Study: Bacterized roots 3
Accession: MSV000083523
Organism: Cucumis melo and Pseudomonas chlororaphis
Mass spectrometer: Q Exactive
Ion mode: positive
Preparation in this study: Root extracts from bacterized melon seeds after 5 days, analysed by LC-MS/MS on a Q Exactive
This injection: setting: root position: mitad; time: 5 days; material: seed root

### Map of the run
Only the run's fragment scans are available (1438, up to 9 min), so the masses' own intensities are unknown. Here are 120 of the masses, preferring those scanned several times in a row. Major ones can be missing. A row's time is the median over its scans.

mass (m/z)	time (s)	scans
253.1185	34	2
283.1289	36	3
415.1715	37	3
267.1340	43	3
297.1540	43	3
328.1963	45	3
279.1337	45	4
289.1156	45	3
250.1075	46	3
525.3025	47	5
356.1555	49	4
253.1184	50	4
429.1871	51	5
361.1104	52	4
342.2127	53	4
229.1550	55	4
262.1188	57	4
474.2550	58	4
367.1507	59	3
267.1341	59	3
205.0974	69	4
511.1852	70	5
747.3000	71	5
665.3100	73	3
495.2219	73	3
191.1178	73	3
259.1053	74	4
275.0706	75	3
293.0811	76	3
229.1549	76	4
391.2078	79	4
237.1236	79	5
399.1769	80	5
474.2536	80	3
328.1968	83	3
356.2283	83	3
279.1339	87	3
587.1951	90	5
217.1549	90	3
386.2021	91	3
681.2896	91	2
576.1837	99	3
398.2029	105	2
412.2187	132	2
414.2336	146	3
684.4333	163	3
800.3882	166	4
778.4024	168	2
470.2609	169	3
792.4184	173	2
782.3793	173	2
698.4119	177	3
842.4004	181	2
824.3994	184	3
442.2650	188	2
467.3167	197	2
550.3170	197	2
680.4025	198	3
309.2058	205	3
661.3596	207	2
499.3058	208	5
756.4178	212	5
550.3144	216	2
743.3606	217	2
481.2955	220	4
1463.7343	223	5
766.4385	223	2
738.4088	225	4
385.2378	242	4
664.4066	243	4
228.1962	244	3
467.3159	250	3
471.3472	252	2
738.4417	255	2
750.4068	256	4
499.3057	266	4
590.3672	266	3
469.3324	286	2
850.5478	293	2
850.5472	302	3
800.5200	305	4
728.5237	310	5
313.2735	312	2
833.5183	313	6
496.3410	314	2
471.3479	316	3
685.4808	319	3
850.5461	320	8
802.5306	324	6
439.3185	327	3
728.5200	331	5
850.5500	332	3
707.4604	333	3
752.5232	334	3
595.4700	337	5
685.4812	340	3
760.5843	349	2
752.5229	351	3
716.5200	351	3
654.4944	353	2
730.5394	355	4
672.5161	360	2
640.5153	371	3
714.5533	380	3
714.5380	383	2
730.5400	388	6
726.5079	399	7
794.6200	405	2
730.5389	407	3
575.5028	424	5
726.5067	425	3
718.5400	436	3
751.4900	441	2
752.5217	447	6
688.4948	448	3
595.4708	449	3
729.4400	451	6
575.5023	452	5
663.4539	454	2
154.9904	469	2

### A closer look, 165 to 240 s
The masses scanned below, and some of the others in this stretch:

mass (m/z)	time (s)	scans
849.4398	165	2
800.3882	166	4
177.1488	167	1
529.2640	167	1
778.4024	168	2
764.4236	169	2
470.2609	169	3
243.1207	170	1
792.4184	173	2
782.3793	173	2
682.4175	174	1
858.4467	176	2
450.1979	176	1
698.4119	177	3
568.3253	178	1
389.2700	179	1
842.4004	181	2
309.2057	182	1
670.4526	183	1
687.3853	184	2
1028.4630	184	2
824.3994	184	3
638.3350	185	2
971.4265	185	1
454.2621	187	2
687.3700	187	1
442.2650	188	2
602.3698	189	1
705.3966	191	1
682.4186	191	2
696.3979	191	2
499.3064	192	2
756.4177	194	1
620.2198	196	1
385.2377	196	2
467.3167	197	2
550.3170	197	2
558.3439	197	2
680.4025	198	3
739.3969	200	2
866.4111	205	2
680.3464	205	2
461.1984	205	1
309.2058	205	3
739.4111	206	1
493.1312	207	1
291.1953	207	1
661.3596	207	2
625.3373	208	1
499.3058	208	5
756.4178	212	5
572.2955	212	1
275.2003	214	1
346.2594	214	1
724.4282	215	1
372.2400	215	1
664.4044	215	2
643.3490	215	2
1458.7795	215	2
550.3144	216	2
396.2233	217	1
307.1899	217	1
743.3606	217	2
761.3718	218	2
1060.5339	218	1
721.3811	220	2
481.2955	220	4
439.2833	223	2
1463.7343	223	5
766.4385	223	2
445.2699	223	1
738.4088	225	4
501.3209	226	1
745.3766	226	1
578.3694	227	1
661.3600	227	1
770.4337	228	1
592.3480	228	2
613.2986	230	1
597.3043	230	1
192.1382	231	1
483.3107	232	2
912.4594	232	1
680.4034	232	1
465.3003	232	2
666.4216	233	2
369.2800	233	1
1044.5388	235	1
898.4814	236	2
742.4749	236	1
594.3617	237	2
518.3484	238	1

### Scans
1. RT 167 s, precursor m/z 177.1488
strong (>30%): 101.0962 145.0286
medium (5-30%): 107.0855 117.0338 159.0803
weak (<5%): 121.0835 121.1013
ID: C9H21O3+; most likely C9H20O3 as [M+H]+. No structure assigned. (p = 0.71).
Peak assignments: 101.0962 = C6H13O+; 107.0855 = C8H11+
Chance of each structure for C9H20O3 [M+H]+: CCCOCCCOC(C)CO (in silico) 0.06; 1-(1-propoxypropan-2-yloxy)propan-2-ol, CCCOCC(C)OCC(C)O 0.04; not listed 0.90

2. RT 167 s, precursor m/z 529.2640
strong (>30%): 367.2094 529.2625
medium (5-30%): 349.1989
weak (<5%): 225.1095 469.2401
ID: Neutral losses: C6H10O5 to 367.2094, C6H12O6 to 349.1989. Formula: undetermined. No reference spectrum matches.

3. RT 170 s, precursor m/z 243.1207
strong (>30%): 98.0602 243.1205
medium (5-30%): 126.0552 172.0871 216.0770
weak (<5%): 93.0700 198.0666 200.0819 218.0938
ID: Fragments with one fitting formula: 98.0602 C5H8NO+. Formula: undetermined. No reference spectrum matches.

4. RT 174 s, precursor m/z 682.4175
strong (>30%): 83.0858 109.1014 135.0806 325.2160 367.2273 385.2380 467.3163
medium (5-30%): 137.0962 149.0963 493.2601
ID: C36H60NO11+; most likely C36H56O11 as [M+NH4]+. No structure assigned. (p = 0.96). Class: Steroids and steroid derivatives.
Peak assignments: 83.0858 = C6H11+; 109.1014 = C8H13+; 135.0806 = C9H11O+; 137.0962 = C9H13O+; 149.0963 = C10H13O+; 325.2160 = C22H29O2+; 367.2273 = C24H31O3+; 385.2380 = C24H33O4+

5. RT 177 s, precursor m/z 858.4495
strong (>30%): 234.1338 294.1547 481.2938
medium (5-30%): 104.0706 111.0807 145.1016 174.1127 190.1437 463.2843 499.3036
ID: The ion is C42H68NO17+. (p = 0.92).
Peak assignments: 104.0706 = C4H10NO2+; 111.0807 = C7H11O+; 145.1016 = C11H13+; 174.1127 = C8H16NO3+; 190.1437 = C9H20NO3+; 234.1338 = C10H20NO5+; 294.1547 = C12H24NO7+; 463.2843 = C30H39O4+; 481.2938 = C30H41O5+; 499.3036 = C30H43O6+

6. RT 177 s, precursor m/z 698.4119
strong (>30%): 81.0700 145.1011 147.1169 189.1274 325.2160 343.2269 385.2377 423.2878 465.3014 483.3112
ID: C36H60NO12+; most likely C36H56O12 as [M+NH4]+. No structure assigned. (p = 1.00). Class: Steroids and steroid derivatives.
Peak assignments: 81.0700 = C6H9+; 145.1011 = C11H13+; 147.1169 = C11H15+; 189.1274 = C13H17O+; 325.2160 = C22H29O2+; 343.2269 = C22H31O3+; 385.2377 = C24H33O4+
Chance of each structure for C36H56O12 [M+NH4]+: CC(=CC1CC(C)(O)C2C(CC3(C)C4C(O)C=C5C(CC(OC6OC(CO)C(O)C(O)C6O)C(O)C5(C)C)C4(C)C(=O)CC23C)O1)CO 0.07; CC(C)(O)C=CC(O)C(C)(O)C1C(O)CC2(C)C3CC=C4C(CC(OC5OC(CO)C(O)C(O)C5O)C(=O)C4(C)C)C3(C)C(=O)CC12C (in silico) 0.06; not listed 0.87

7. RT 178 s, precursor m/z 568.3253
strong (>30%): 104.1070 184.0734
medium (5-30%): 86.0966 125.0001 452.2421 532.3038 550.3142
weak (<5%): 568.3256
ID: A weak lead: PC 18:1;O2, C26H50NO10P, [M+H]+. (p = 0.83).
Peak assignments: 86.0966 = C5H12N+; 104.1070 = C5H14NO+; 125.0001 = C2H6O4P+; 184.0734 = C5H15NO4P+; 452.2421 = C20H39NO8P+; 532.3038 = C26H47NO8P+; 550.3142 = C26H49NO9P+; 568.3256 = precursor

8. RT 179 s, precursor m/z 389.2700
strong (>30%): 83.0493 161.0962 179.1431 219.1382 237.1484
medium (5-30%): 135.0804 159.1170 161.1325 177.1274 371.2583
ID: The ion is C24H37O4+. (p = 0.99).
Peak assignments: 83.0493 = C5H7O+; 135.0804 = C9H11O+; 159.1170 = C12H15+; 161.0962 = C11H13O+; 161.1325 = C12H17+; 177.1274 = C12H17O+; 179.1431 = C12H19O+; 219.1382 = C14H19O2+; 237.1484 = C14H21O3+; 371.2583 = C24H35O3+

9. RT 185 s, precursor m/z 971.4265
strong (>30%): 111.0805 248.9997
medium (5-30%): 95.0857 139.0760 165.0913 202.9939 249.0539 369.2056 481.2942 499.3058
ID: Fragments with one fitting formula: 139.0760 C8H11O2+, 111.0805 C7H11O+, 95.0857 C7H11+. Formula: undetermined. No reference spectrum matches.

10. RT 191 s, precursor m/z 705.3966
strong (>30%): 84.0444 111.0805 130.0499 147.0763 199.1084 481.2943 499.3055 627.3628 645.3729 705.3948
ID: C37H57N2O11+; most likely C37H56N2O11 as [M+H]+. No structure assigned. (p = 0.87).
Peak assignments: 84.0444 = C4H6NO+; 111.0805 = C7H11O+; 130.0499 = C5H8NO3+; 147.0763 = C5H11N2O3+; 199.1084 = C9H15N2O3+; 481.2943 = C30H41O5+; 499.3055 = C30H43O6+; 627.3628 = C35H51N2O8+; 645.3729 = C35H53N2O9+; 705.3948 = precursor

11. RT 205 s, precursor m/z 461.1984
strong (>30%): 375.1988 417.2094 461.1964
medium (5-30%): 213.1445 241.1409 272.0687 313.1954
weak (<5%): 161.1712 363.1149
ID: Neutral losses: CO2 to 417.2094, C3H2O3 to 375.1988. Formula: undetermined. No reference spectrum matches.

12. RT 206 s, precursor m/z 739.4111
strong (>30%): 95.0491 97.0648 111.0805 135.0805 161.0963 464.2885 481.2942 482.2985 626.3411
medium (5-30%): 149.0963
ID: The ion is C38H60NO13+. What was isolated is the M+1 isotope of that ion. (p = 0.94)

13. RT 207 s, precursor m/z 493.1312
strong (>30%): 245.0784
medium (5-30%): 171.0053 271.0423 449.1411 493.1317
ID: C21H26NaO12+; most likely C21H26O12 as [M+Na]+. No structure assigned. (p = 0.99).
Peak assignments: 245.0784 = C12H14NaO4+; 271.0423 = C9H12NaO8+; 449.1411 = C20H26NaO10+; 493.1317 = precursor
Chance of each structure for C21H26O12 [M+Na]+: CCCCOC(=O)c1ccccc1C(=O)OC1OC(COC(=O)CC(=O)O)C(O)C(O)C1O (in silico) 0.14; not listed 0.86

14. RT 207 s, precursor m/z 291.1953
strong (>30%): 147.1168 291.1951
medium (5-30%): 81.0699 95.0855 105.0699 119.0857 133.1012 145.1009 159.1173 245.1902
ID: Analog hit: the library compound | C=C1CCC2C(C)(C(=O)O)CCCC2(C)C1CCC(=CCO)CO | [M+H-H2O]+ | delta -28.0313 | -C2H4. That gives C18H27O3+. The scaffold is a hypothesis.
Peak assignments: 81.0699 = C6H9+; 95.0855 = C7H11+; 105.0699 = C8H9+; 119.0857 = C9H11+; 133.1012 = C10H13+; 145.1009 = C11H13+; 147.1168 = C11H15+; 159.1173 = C12H15+; 245.1902 = C17H25O+; 291.1951 = precursor

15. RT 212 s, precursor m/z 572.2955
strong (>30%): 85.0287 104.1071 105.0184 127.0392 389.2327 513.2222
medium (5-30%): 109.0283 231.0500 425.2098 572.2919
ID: The ion is C26H48NNaO9P+. This ion alone may not settle the call. (p = 0.91).
Peak assignments: 85.0287 = C4H5O2+; 104.1071 = C5H14NO+; 105.0184 = C3H5O4+; 109.0283 = C6H5O2+; 127.0392 = C6H7O3+; 389.2327 = C23H33O5+; 513.2222 = C23H39NaO9P+; 572.2919 = precursor

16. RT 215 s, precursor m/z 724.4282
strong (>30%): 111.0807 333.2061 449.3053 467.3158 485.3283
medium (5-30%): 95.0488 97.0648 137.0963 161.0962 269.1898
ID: C38H62NO12+; most likely C38H58O12 as [M+NH4]+. No structure assigned. (p = 1.00).
Peak assignments: 95.0488 = C6H7O+; 97.0648 = C6H9O+; 111.0807 = C7H11O+; 137.0963 = C9H13O+; 161.0962 = C11H13O+; 269.1898 = C19H25O+; 333.2061 = C20H29O4+; 467.3158 = C30H43O4+; 485.3283 = C30H45O5+
Chance of each structure for C38H58O12 [M+NH4]+: CC(=O)OC(C)(C)C=CC(=O)C(C)(O)C1CCC2(C)C3CC=C4C(CC(OC5OC(CO)C(O)C(O)C5O)C(O)C4(C)C)C3(C)C(=O)CC12C 0.07; CC(=O)OC(C)(C)C=CC(=O)C(C)(O)C1C(O)CC2(C)C3CC=C4C(CC(OC5OC(CO)C(O)C(O)C5O)C(=O)C4(C)C)C3(C)CCC12C (in silico) 0.04; CC(=O)OC(C)(C)C=CC(=O)C(C)(O)C1C(O)CC2(C)C3CC=C4C(CCC(OC5OC(CO)C(O)C(O)C5O)C4(C)C)C3(C)C(=O)CC12C (in silico) 0.03; not listed 0.86

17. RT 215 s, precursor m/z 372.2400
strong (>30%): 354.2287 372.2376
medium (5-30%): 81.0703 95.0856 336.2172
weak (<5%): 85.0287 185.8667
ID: C19H34NO6+; most likely C19H33NO6 as [M+H]+. No structure assigned. (p = 0.81).
Peak assignments: 81.0703 = C6H9+; 85.0287 = C4H5O2+; 95.0856 = C7H11+; 336.2172 = C19H30NO4+; 354.2287 = C19H32NO5+; 372.2376 = precursor

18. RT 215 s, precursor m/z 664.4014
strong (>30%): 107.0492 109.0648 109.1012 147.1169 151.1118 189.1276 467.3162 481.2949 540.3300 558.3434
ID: Fragments with one fitting formula: 151.1118 C10H15O+, 147.1169 C11H15+, 109.1012 C8H13+, 109.0648 C7H9O+, 107.0492 C7H7O+. Formula: undetermined. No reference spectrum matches.

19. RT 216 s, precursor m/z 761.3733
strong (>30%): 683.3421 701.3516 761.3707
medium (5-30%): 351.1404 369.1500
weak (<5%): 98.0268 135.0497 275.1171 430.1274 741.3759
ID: C38H58NaO14+; most likely C38H58O14 as [M+Na]+. No structure assigned. (p = 0.98). Class: Steroids and steroid derivatives.
Peak assignments: 351.1404 = C16H24NaO7+; 369.1500 = C25H21O3+; 701.3516 = C36H54NaO12+; 761.3707 = precursor
Chance of each structure for C38H58O14 [M+Na]+: CC(=O)OC(C)(C)C=CC(=O)C(C)(O)C1C(O)CC2(C)C3C(O)C=C4C(CC(OC5OC(CO)C(O)C(O)C5O)C(O)C4(C)C)C3(C)C(=O)CC12C (in silico) 0.10; not listed 0.90

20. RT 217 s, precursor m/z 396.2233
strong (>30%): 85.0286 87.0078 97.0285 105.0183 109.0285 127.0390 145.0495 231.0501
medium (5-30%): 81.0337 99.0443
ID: C17H34NO9+; most likely C17H30O9 as [M+NH4]+. No structure assigned. (p = 1.00).
Peak assignments: 81.0337 = C5H5O+; 85.0286 = C4H5O2+; 87.0078 = C3H3O3+; 97.0285 = C5H5O2+; 99.0443 = C5H7O2+; 105.0183 = C3H5O4+; 109.0285 = C6H5O2+; 127.0390 = C6H7O3+; 145.0495 = C6H9O4+
Chance of each structure for C17H30O9 [M+NH4]+: CCCCCCCCOC1OC(COC(=O)CC(=O)O)C(O)C(O)C1O (in silico) 0.17; not listed 0.83

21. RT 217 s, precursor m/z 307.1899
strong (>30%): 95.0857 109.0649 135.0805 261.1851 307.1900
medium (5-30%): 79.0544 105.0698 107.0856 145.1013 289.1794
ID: The ion is C18H27O4+. (p = 0.99).
Peak assignments: 79.0544 = C6H7+; 95.0857 = C7H11+; 105.0698 = C8H9+; 107.0856 = C8H11+; 109.0649 = C7H9O+; 135.0805 = C9H11O+; 145.1013 = C11H13+; 261.1851 = C17H25O2+; 289.1794 = C18H25O3+; 307.1900 = precursor

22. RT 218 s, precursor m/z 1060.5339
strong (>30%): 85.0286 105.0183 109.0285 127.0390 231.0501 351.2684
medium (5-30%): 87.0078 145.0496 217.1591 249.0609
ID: C51H82NO22+; most likely C51H78O22 as [M+NH4]+. No structure assigned. (p = 0.92).
Peak assignments: 85.0286 = C4H5O2+; 87.0078 = C3H3O3+; 105.0183 = C3H5O4+; 109.0285 = C6H5O2+; 127.0390 = C6H7O3+; 145.0496 = C6H9O4+; 217.1591 = C15H21O+; 231.0501 = C9H11O7+; 249.0609 = C9H13O8+; 351.2684 = C25H35O+

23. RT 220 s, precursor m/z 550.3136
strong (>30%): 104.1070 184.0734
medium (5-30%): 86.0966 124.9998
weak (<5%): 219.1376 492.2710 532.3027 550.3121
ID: The ion is C26H49NO9P+. (p = 0.93).
Peak assignments: 86.0966 = C5H12N+; 104.1070 = C5H14NO+; 124.9998 = C2H6O4P+; 184.0734 = C5H15NO4P+; 532.3027 = C26H47NO8P+; 550.3121 = precursor

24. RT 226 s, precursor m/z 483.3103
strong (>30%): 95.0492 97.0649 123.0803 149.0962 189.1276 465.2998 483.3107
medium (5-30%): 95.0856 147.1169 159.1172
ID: Level 3: related to the [M+H-2H2O]+ ion of Cucurbitacin D, CC(C)(O)C=CC(=O)C(C)(O)C1C(O)CC2(C)C3CC=C4C(CC(O)C(=O)C4(C)C)C3(C)C(=O)CC12C, with +H2 (+2.0157 Da). That gives C30H43O5+. The link is tentative.
Peak assignments: 95.0492 = C6H7O+; 95.0856 = C7H11+; 97.0649 = C6H9O+; 123.0803 = C8H11O+; 147.1169 = C11H15+; 149.0962 = C10H13O+; 159.1172 = C12H15+; 189.1276 = C13H17O+; 465.2998 = C30H41O4+; 483.3107 = precursor

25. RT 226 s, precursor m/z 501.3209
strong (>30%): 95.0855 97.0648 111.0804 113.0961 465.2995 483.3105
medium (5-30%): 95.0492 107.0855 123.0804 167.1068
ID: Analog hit: 3-Epi-Isocucurbitacin D | CC(C)(O)C=CC(=O)C(C)(O)C1C(O)CC2(C)C3CC=C4C(CC(=O)C(O)C4(C)C)C3(C)C(=O)CC12C | [M+H-H2O]+ | delta +2.0157 | +H2. That gives C30H45O6+. Treat the relationship as a lead only.
Peak assignments: 95.0492 = C6H7O+; 95.0855 = C7H11+; 97.0648 = C6H9O+; 107.0855 = C8H11+; 111.0804 = C7H11O+; 113.0961 = C7H13O+; 123.0804 = C8H11O+; 167.1068 = C10H15O2+; 465.2995 = C30H41O4+; 483.3105 = C30H43O5+

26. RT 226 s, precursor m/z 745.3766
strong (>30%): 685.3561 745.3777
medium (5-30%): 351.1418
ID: The ion is C38H58NaO13+. (p = 0.99).
Peak assignments: 351.1418 = C16H24NaO7+; 685.3561 = C36H54NaO11+; 745.3777 = precursor
Chance of each structure for C38H58O13 [M+Na]+: Arvenin II, CC(=O)OC(C)(C)CCC(=O)C(C)(O)C1C(O)CC2(C)C3CC=C4C(CC(OC5OC(CO)C(O)C(O)C5O)C(=O)C4(C)C)C3(C)C(=O)CC12C 0.14; not listed 0.86

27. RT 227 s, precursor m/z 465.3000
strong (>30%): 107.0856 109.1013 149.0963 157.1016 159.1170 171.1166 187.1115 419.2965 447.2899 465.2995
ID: The ion is C30H41O4+. (p = 1.00).
Peak assignments: 107.0856 = C8H11+; 109.1013 = C8H13+; 149.0963 = C10H13O+; 157.1016 = C12H13+; 159.1170 = C12H15+; 171.1166 = C13H15+; 187.1115 = C13H15O+; 419.2965 = C29H39O2+; 447.2899 = C30H39O3+; 465.2995 = precursor

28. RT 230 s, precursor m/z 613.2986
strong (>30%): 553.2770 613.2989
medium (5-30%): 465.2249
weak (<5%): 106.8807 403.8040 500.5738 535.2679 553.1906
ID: The ion is C32H46NaO10+. (p = 0.93).
Peak assignments: 465.2249 = C26H34NaO6+; 553.2770 = C30H42NaO8+; 613.2989 = precursor

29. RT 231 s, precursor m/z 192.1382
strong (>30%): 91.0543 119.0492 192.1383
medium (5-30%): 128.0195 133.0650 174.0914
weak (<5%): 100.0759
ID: The ion is C12H18NO+. (p = 1.00).
Peak assignments: 91.0543 = C7H7+; 119.0492 = C8H7O+; 133.0650 = C9H9O+; 192.1383 = precursor

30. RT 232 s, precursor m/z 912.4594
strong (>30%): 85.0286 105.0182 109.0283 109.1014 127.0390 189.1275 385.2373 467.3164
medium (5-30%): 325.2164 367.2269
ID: C45H70NO18+; most likely C45H66O18 as [M+NH4]+. No structure assigned. (p = 0.98).
Peak assignments: 85.0286 = C4H5O2+; 105.0182 = C3H5O4+; 109.0283 = C6H5O2+; 109.1014 = C8H13+; 127.0390 = C6H7O3+; 189.1275 = C13H17O+; 325.2164 = C22H29O2+; 367.2269 = C24H31O3+; 385.2373 = C24H33O4+; 467.3164 = C30H43O4+

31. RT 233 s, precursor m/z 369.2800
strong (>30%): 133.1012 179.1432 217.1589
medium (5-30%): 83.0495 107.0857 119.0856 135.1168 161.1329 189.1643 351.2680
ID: Formula only (level 4): ion C25H37O2+; adduct uncertain.
Peak assignments: 83.0495 = C5H7O+; 107.0857 = C8H11+; 119.0856 = C9H11+; 133.1012 = C10H13+; 135.1168 = C10H15+; 161.1329 = C12H17+; 179.1432 = C12H19O+; 189.1643 = C14H21+; 217.1589 = C15H21O+; 351.2680 = C25H35O+

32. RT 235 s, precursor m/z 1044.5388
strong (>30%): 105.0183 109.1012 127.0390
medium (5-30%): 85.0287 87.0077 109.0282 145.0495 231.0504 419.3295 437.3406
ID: C51H82NO21+; most likely C51H78O21 as [M+NH4]+. No structure assigned. (p = 0.97).
Peak assignments: 85.0287 = C4H5O2+; 87.0077 = C3H3O3+; 105.0183 = C3H5O4+; 109.0282 = C6H5O2+; 109.1012 = C8H13+; 127.0390 = C6H7O3+; 145.0495 = C6H9O4+; 231.0504 = C9H11O7+; 419.3295 = C30H43O+; 437.3406 = C30H45O2+

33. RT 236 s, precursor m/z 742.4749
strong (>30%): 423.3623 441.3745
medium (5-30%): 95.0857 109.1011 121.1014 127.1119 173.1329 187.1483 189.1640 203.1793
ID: C39H68NO12+; most likely C39H64O12 as [M+NH4]+. No structure assigned. (p = 0.95).
Peak assignments: 95.0857 = C7H11+; 109.1011 = C8H13+; 121.1014 = C9H13+; 127.1119 = C8H15O+; 173.1329 = C13H17+; 187.1483 = C14H19+; 189.1640 = C14H21+; 203.1793 = C15H23+; 423.3623 = C30H47O+; 441.3745 = C30H49O2+

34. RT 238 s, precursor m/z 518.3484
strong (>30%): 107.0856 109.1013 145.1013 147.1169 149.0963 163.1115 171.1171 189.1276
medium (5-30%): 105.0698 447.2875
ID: C30H48NO6+; most likely C30H44O6 as [M+NH4]+. No structure assigned. (p = 0.99).
Peak assignments: 105.0698 = C8H9+; 107.0856 = C8H11+; 109.1013 = C8H13+; 145.1013 = C11H13+; 147.1169 = C11H15+; 149.0963 = C10H13O+; 163.1115 = C11H15O+; 171.1171 = C13H15+; 189.1276 = C13H17O+; 447.2875 = C30H39O3+

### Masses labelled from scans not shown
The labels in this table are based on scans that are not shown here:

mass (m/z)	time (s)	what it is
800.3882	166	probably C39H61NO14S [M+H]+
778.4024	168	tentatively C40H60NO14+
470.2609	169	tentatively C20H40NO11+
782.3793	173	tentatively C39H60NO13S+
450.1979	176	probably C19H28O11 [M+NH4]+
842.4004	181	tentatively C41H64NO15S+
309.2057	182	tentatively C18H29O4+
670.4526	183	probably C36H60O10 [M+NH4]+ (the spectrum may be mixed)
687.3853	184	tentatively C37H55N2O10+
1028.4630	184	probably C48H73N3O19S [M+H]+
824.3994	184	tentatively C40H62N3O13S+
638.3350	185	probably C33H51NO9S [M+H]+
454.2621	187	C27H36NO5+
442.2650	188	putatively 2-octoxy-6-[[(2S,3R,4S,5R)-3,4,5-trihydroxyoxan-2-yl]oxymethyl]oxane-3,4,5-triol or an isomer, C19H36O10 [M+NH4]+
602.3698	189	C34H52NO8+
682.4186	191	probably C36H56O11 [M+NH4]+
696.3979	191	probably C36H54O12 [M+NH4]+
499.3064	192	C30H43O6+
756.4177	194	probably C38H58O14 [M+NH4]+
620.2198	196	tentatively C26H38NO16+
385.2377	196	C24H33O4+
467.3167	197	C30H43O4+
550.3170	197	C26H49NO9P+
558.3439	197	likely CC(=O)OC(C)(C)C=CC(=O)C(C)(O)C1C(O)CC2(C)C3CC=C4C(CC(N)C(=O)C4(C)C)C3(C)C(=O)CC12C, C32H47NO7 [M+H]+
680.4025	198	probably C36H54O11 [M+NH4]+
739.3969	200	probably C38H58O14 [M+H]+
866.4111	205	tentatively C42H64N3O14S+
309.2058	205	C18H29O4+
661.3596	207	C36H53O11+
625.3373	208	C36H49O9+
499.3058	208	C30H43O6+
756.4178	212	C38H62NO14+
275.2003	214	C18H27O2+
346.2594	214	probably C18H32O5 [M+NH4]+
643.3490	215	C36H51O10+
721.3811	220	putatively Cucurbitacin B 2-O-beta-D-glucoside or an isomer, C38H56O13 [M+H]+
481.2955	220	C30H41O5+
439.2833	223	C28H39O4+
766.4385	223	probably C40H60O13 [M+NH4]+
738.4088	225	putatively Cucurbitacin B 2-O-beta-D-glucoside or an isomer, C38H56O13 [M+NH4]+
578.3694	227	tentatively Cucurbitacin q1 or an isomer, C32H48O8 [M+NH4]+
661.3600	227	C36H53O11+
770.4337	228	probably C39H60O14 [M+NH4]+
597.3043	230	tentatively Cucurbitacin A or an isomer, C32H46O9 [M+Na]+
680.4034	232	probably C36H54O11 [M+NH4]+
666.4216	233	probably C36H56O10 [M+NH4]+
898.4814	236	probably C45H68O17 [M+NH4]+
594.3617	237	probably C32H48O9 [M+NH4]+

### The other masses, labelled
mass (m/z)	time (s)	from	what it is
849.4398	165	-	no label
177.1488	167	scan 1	probably C9H20O3 [M+H]+
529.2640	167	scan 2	no label
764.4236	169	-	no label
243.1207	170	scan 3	no label
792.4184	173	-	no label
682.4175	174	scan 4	probably C36H56O11 [M+NH4]+
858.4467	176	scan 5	C42H68NO17+
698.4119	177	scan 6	probably C36H56O12 [M+NH4]+
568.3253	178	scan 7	tentatively PC 18:1;O2, C26H50NO10P [M+H]+
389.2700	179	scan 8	C24H37O4+
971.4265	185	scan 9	no label
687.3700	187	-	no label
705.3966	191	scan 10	probably C37H56N2O11 [M+H]+
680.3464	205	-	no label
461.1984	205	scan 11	no label
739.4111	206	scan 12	perhaps an isotope peak of C38H60NO13+
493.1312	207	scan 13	probably C21H26O12 [M+Na]+
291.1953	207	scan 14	C18H27O3+
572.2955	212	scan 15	probably C26H48NNaO9P+
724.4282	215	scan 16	probably C38H58O12 [M+NH4]+
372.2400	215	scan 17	probably C19H33NO6 [M+H]+
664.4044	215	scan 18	no label
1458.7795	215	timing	probably [2M+NH4]+ of the molecule that gives 721.3811 (putatively Cucurbitacin B 2-O-beta-D-glucoside or an isomer)
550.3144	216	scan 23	C26H49NO9P+
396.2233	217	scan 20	probably C17H30O9 [M+NH4]+
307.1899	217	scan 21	C18H27O4+
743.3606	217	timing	probably [M+Na]+ of the molecule that gives 721.3811 (putatively Cucurbitacin B 2-O-beta-D-glucoside or an isomer)
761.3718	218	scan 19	probably C38H58O14 [M+Na]+
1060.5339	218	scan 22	probably C51H78O22 [M+NH4]+
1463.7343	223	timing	probably [2M+Na]+ of the molecule that gives 721.3811 (putatively Cucurbitacin B 2-O-beta-D-glucoside or an isomer)
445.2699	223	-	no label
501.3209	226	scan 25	C30H45O6+
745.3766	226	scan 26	C38H58NaO13+
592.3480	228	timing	probably [M+NH4]+ of the molecule that gives 597.3043 (tentatively Cucurbitacin A or an isomer)
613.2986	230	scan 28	C32H46NaO10+
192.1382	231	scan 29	C12H18NO+
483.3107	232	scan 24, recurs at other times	C30H43O5+ (perhaps background, or a peak's tail)
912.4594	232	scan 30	probably C45H66O18 [M+NH4]+
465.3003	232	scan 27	C30H41O4+
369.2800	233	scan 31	C25H37O2+
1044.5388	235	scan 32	probably C51H78O21 [M+NH4]+
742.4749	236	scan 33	probably C39H64O12 [M+NH4]+
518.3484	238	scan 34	probably C30H44O6 [M+NH4]+

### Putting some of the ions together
- At 220 s, 4 masses probably come from one molecule, putatively Cucurbitacin B 2-O-beta-D-glucoside or an isomer (C38H56O13): 721.3811 [M+H]+, 743.3606 [M+Na]+, 1463.7343 [2M+Na]+ and 1458.7795 [2M+NH4]+.
- At 230 s, 2 masses probably come from one molecule, tentatively Cucurbitacin A or an isomer (C32H46O9): 597.3043 [M+Na]+ and 592.3480 [M+NH4]+.